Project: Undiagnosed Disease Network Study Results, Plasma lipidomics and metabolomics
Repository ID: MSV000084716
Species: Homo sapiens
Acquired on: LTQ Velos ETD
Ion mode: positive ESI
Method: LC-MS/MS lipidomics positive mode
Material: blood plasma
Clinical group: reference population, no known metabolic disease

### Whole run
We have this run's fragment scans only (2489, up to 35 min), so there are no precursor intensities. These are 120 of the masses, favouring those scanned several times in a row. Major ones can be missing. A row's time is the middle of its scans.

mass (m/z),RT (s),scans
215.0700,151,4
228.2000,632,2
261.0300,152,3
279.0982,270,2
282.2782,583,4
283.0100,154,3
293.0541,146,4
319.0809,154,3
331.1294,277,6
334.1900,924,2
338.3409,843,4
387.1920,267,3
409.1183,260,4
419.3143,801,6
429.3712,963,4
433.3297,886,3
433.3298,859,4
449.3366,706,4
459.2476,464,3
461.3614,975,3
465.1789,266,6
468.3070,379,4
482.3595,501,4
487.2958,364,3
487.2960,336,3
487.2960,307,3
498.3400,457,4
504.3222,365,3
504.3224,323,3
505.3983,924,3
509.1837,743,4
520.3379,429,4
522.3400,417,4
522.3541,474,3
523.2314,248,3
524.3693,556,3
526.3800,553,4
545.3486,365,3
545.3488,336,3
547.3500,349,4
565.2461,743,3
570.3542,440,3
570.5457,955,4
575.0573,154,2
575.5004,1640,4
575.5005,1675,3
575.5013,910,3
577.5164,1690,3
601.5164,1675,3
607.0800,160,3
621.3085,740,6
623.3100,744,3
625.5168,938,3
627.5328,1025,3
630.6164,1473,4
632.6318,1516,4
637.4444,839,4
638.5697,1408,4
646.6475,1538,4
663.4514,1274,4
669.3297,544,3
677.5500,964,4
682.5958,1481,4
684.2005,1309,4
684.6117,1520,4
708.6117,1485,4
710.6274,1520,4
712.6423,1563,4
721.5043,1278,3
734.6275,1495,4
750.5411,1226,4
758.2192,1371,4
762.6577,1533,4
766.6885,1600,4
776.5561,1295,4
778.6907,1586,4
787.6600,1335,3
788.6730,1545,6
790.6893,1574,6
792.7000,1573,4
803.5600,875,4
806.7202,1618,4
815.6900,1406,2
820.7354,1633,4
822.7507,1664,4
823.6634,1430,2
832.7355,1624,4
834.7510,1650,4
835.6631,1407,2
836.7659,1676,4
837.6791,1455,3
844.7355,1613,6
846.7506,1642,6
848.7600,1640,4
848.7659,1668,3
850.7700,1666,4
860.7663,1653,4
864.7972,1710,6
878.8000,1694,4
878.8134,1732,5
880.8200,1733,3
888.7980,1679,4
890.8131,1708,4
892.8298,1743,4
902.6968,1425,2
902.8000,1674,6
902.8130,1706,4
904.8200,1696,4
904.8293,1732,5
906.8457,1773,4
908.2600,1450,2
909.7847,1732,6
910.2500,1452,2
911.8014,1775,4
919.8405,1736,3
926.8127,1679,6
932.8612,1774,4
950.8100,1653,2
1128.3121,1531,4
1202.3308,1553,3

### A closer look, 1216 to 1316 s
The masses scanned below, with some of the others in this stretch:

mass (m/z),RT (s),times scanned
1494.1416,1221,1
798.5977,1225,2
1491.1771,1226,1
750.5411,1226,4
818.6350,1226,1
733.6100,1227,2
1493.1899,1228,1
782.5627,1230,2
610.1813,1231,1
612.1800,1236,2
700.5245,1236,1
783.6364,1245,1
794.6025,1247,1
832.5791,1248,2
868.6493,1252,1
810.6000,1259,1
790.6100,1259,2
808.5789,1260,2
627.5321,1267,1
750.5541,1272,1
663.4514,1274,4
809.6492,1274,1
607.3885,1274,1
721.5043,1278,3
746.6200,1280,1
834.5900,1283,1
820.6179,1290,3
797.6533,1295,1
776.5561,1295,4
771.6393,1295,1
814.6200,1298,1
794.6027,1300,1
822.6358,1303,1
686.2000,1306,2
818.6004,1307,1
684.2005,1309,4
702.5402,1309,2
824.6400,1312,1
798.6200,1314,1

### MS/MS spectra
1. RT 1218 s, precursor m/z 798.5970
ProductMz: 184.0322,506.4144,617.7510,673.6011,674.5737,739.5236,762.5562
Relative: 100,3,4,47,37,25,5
Tentative composition C45H85NO8P+. Likely class: Glycerophospholipids. This scan alone may not settle the call.
Peak formulas, by exact mass: 739.5236 = C42H76O8P+ (C3H9N lost) | 674.5737 = C43H79O3P+•

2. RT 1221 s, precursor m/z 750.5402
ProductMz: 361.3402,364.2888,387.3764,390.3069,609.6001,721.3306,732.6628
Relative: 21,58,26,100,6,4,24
Tentative composition C43H77NO7P+. This scan alone may not settle the call.

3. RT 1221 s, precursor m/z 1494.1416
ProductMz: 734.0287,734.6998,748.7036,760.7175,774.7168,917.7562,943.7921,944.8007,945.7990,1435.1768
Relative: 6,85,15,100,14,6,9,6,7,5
Tentative composition C80H164N2NaO16P2+. This ion alone may not settle the call. Some main peaks are unassigned, so the spectrum may be mixed.

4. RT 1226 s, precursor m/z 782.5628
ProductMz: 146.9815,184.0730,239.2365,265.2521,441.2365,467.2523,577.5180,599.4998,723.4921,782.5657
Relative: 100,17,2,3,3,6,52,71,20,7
[M+Na]+ of PC 34:1, C42H82NO8P.
Peak formulas, by exact mass: 782.5657 = precursor | 723.4921 = C39H73NaO8P+ (C3H9N lost) | 577.5180 = C37H69O4+ | 467.2523 = C23H41NaO6P+ | 146.9815 = C2H5NaO4P+

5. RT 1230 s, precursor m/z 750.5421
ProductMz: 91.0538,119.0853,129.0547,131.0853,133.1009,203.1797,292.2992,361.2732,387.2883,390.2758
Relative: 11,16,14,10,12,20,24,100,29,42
Composition C43H77NO7P+; not identified further. Likely class: Glycerophospholipids.
Peak formulas, by exact mass: 390.2758 = C20H41NO4P+ | 387.2883 = C25H39O3+ | 361.2732 = C23H37O3+ | 292.2992 = C20H38N+ | 203.1797 = C15H23+ | 133.1009 = C10H13+ | 131.0853 = C10H11+ | 129.0547 = C6H9O3+ | 119.0853 = C9H11+ | 91.0538 = C7H7+

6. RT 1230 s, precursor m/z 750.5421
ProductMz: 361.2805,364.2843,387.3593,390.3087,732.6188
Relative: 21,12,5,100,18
Tentative composition C43H77NO7P+. This scan alone may not settle the call. Some main peaks are unassigned, so the spectrum may be mixed.

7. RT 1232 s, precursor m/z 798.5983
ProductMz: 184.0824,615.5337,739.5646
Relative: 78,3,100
Tentative composition C45H85NO8P+. Likely class: Glycerophospholipids. This scan alone may not settle the call.
Peak formulas, by exact mass: 739.5646 = C43H80O7P+ (C2H5NO lost)

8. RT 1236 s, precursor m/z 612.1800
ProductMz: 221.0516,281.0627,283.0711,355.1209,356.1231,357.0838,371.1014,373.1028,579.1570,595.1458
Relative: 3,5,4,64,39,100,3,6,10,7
Reads as siloxane background ion. This scan alone may not settle the call.

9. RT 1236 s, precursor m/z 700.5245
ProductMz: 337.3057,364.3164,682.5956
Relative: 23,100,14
Tentative composition C39H75NO7P+. This scan alone may not settle the call. Some main peaks are unassigned, so the spectrum may be mixed.

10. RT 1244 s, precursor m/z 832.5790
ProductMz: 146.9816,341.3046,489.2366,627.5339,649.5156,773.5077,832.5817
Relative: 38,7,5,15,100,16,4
A weak lead: PC 38:4, C46H84NO8P, [M+Na]+.
Peak formulas, by exact mass: 832.5817 = precursor | 773.5077 = C43H75NaO8P+ (C3H9N lost) | 627.5339 = C41H71O4+ | 489.2366 = C25H39NaO6P+ | 341.3046 = C21H41O3+ | 146.9816 = C2H5NaO4P+

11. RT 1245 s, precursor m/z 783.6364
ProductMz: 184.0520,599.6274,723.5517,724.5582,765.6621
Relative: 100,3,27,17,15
Likely the lipid SM 40:3;O2 (C45H87N2O6P, [M+H]+). This scan alone may not settle the call.
Peak formulas, by exact mass: 723.5517 = C42H78NO6P+•

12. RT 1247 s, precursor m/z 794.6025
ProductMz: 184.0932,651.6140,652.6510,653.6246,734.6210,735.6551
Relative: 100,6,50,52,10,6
Tentative composition C46H85NO7P+. This scan alone may not settle the call.

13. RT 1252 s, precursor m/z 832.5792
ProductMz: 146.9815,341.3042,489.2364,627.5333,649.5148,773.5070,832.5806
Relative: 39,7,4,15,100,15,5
A weak lead: PC 38:4, C46H84NO8P, [M+Na]+.
Peak formulas, by exact mass: 832.5806 = precursor | 773.5070 = C43H75NaO8P+ (C3H9N lost) | 489.2364 = C25H39NaO6P+ | 341.3042 = C21H41O3+ | 146.9815 = C2H5NaO4P+

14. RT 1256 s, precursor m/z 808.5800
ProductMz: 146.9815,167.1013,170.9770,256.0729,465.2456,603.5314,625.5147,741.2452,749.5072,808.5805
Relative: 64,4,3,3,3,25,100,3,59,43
Tentative composition C44H84NNaO8P+. Likely class: Glycerophospholipids.
Peak formulas, by exact mass: 808.5805 = precursor | 749.5072 = C41H75NaO8P+ (C3H9N lost) | 146.9815 = C2H5NaO4P+

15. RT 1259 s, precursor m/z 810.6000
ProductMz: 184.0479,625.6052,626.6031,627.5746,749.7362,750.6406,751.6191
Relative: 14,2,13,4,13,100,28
Tentative composition C46H85NO8P+. Some main peaks are unassigned, so the spectrum may be mixed.

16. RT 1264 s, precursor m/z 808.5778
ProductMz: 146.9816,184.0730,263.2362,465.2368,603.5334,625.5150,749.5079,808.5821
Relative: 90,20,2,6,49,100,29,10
C44H84NNaO8P+; most likely C44H84NO8P as [M+Na]+. No structure assigned. Likely class: Glycerophospholipids.
Peak formulas, by exact mass: 808.5821 = precursor | 749.5079 = C41H75NaO8P+ (C3H9N lost) | 603.5334 = C39H71O4+ | 465.2368 = C23H39NaO6P+ | 146.9816 = C2H5NaO4P+

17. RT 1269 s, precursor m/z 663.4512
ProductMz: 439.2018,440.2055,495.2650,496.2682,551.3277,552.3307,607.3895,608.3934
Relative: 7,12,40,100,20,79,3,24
Likely Tris(2,4-di-tert-butylphenyl)phosphate, CC(C)(C)c1ccc(OP(=O)(Oc2ccc(C(C)(C)C)cc2C(C)(C)C)Oc2ccc(C(C)(C)C)cc2C(C)(C)C)c(C(C)(C)C)c1 (C42H63O4P, [M+H]+). Some main peaks are unassigned, so the spectrum may be mixed.

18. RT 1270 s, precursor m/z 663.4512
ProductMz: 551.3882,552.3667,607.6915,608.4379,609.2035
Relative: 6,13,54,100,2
Composition C42H64O4P+; not identified further. This scan alone may not settle the call.

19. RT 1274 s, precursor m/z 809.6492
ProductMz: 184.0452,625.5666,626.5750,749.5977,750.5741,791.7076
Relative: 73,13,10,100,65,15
Tentative composition C47H90N2O6P+. This scan alone may not settle the call.

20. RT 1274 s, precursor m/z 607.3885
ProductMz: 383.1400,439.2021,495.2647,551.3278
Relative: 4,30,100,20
C38H56O4P+; most likely C38H55O4P as [M+H]+. No structure assigned. Likely class: Organic phosphoric acids and derivatives.
Peak formulas, by exact mass: 551.3278 = C34H48O4P+ (C4H8 lost) | 495.2647 = C30H40O4P+ | 439.2021 = C26H32O4P+
Possible structures for C38H55O4P [M+H]+ (probability): CC(C)(C)c1ccc(OP(=O)(Oc2ccc(C(C)(C)C)cc2C(C)(C)C)Oc2ccc(C(C)(C)C)cc2C(C)(C)C)cc1 (in silico): 16% | (2-tert-butylphenyl) bis(2,4-ditert-butylphenyl) phosphate, CC(C)(C)c1ccc(OP(=O)(Oc2ccccc2C(C)(C)C)Oc2ccc(C(C)(C)C)cc2C(C)(C)C)c(C(C)(C)C)c1: 4% | none of these: 80%

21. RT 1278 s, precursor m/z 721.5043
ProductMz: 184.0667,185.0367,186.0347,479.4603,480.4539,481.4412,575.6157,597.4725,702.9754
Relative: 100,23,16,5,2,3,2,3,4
Tentative composition C38H73O12+. This scan alone may not settle the call. Some main peaks are unassigned, so the spectrum may be mixed.

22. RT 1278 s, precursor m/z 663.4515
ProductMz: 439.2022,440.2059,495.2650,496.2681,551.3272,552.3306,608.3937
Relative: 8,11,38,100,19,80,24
Likely Tris(2,4-di-tert-butylphenyl)phosphate, CC(C)(C)c1ccc(OP(=O)(Oc2ccc(C(C)(C)C)cc2C(C)(C)C)Oc2ccc(C(C)(C)C)cc2C(C)(C)C)c(C(C)(C)C)c1 (C42H63O4P, [M+H]+). Some main peaks are unassigned, so the spectrum may be mixed.

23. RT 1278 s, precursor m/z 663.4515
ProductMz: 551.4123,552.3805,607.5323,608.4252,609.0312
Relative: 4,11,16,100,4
Composition C42H64O4P+; not identified further. This scan alone may not settle the call.

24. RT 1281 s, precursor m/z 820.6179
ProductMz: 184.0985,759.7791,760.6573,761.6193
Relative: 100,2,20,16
Tentative composition C48H87NO7P+.

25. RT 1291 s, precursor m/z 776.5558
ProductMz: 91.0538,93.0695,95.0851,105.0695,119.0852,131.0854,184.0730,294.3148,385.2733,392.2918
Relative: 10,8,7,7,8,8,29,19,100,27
Composition C45H79NO7P+; not identified further. Likely class: Glycerophospholipids.
Peak formulas, by exact mass: 392.2918 = C20H43NO4P+ | 385.2733 = C25H37O3+ | 294.3148 = C20H40N+ | 184.0730 = C5H15NO4P+ | 131.0854 = C10H11+ | 119.0852 = C9H11+ | 105.0695 = C8H9+ | 95.0851 = C7H11+ | 93.0695 = C7H9+ | 91.0538 = C7H7+

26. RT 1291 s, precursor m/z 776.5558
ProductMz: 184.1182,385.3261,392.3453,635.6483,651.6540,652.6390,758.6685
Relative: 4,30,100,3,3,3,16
Composition C45H79NO7P+; not identified further. This scan alone may not settle the call.

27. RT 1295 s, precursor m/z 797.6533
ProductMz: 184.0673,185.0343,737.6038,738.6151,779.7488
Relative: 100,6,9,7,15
Tentative composition C46H90N2O6P+. This scan alone may not settle the call.

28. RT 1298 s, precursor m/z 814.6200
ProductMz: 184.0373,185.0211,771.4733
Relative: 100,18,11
A weak lead: PC 38:3, C46H86NO8P, [M+H]+. The selected precursor is its M+2 isotope peak.

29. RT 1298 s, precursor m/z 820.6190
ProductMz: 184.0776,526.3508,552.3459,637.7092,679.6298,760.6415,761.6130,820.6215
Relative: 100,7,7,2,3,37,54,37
Tentative composition C48H87NO7P+. This scan alone may not settle the call.

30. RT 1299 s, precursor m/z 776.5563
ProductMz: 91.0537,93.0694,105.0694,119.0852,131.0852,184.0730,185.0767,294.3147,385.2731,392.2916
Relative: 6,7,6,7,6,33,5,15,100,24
Composition C45H79NO7P+; not identified further. Likely class: Glycerophospholipids.
Peak formulas, by exact mass: 392.2916 = C20H43NO4P+ | 385.2731 = C25H37O3+ | 294.3147 = C20H40N+ | 184.0730 = C5H15NO4P+ | 131.0852 = C10H11+ | 119.0852 = C9H11+ | 105.0694 = C8H9+ | 93.0694 = C7H9+ | 91.0537 = C7H7+

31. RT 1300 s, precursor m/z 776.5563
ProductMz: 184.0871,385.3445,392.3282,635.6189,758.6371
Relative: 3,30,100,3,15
Composition C45H79NO7P+; not identified further. Likely class: Glycerophospholipids. This scan alone may not settle the call.
Peak formulas, by exact mass: 392.3282 = C21H47NO3P+ | 385.3445 = C27H45O+

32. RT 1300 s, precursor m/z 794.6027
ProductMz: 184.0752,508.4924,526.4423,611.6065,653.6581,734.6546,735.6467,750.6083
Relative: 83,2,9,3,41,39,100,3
Composition C46H85NO7P+; not identified further. Some main peaks are unassigned, so the spectrum may be mixed.

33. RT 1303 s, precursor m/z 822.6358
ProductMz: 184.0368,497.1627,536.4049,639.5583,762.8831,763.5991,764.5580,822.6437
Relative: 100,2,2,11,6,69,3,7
Tentative composition C48H89NO7P+. This scan alone may not settle the call.
Peak formulas, by exact mass: 822.6437 = precursor | 763.5991 = C46H84O6P+ (C2H5NO lost) | 639.5583 = C42H73NO3+• | 184.0368 = C4H11NO5P+

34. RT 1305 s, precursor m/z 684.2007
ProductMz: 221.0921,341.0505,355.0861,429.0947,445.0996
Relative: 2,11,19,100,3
Reads as siloxane background ion.

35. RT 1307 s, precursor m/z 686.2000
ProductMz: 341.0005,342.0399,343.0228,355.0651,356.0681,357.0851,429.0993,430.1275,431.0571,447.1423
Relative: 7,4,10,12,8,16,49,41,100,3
Reads as siloxane background ion. This scan alone may not settle the call.

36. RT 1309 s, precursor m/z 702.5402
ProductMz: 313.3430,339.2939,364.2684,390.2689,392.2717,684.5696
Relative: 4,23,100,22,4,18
Composition C39H77NO7P+; not identified further. This scan alone may not settle the call.

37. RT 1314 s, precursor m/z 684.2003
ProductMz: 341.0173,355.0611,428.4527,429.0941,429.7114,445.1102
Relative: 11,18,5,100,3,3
Reads as siloxane background ion. This scan alone may not settle the call.

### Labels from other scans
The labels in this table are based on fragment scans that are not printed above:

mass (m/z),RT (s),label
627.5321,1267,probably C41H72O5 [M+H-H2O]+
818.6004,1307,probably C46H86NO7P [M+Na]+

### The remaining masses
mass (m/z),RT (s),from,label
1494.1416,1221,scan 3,tentatively C80H164N2NaO16P2+ (the spectrum may be mixed)
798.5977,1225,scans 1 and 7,tentatively C45H85NO8P+
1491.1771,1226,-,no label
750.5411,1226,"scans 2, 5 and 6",tentatively C43H77NO7P+
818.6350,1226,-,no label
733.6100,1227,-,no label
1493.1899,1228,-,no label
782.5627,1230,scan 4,"PC 34:1, C42H82NO8P [M+Na]+"
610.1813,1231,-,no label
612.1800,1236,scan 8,probably a siloxane background ion
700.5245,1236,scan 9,tentatively C39H75NO7P+ (the spectrum may be mixed)
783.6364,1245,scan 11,"likely SM 40:3;O2, C45H87N2O6P [M+H]+"
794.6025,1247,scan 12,tentatively C46H85NO7P+
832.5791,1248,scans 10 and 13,"tentatively PC 38:4, C46H84NO8P [M+Na]+"
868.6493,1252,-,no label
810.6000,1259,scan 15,tentatively C46H85NO8P+ (the spectrum may be mixed)
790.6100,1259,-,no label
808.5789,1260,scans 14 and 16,probably C44H84NO8P [M+Na]+
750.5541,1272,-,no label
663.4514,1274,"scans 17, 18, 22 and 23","likely Tris(2,4-di-tert-butylphenyl)phosphate, C42H63O4P [M+H]+ (the spectrum may be mixed), usually a lab contaminant"
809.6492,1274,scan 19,tentatively C47H90N2O6P+
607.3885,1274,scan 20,probably C38H55O4P [M+H]+
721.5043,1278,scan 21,tentatively C38H73O12+ (the spectrum may be mixed)
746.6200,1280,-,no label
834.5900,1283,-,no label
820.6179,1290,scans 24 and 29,tentatively C48H87NO7P+
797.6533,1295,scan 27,tentatively C46H90N2O6P+
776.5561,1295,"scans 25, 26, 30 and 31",C45H79NO7P+
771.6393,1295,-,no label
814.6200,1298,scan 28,perhaps an isotope peak of C46H87NO8P+
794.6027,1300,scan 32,probably C46H85NO7P+ (the spectrum may be mixed)
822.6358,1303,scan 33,tentatively C48H89NO7P+
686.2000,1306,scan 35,probably a siloxane background ion
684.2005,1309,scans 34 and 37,probably a siloxane background ion
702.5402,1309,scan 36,probably C39H77NO7P+
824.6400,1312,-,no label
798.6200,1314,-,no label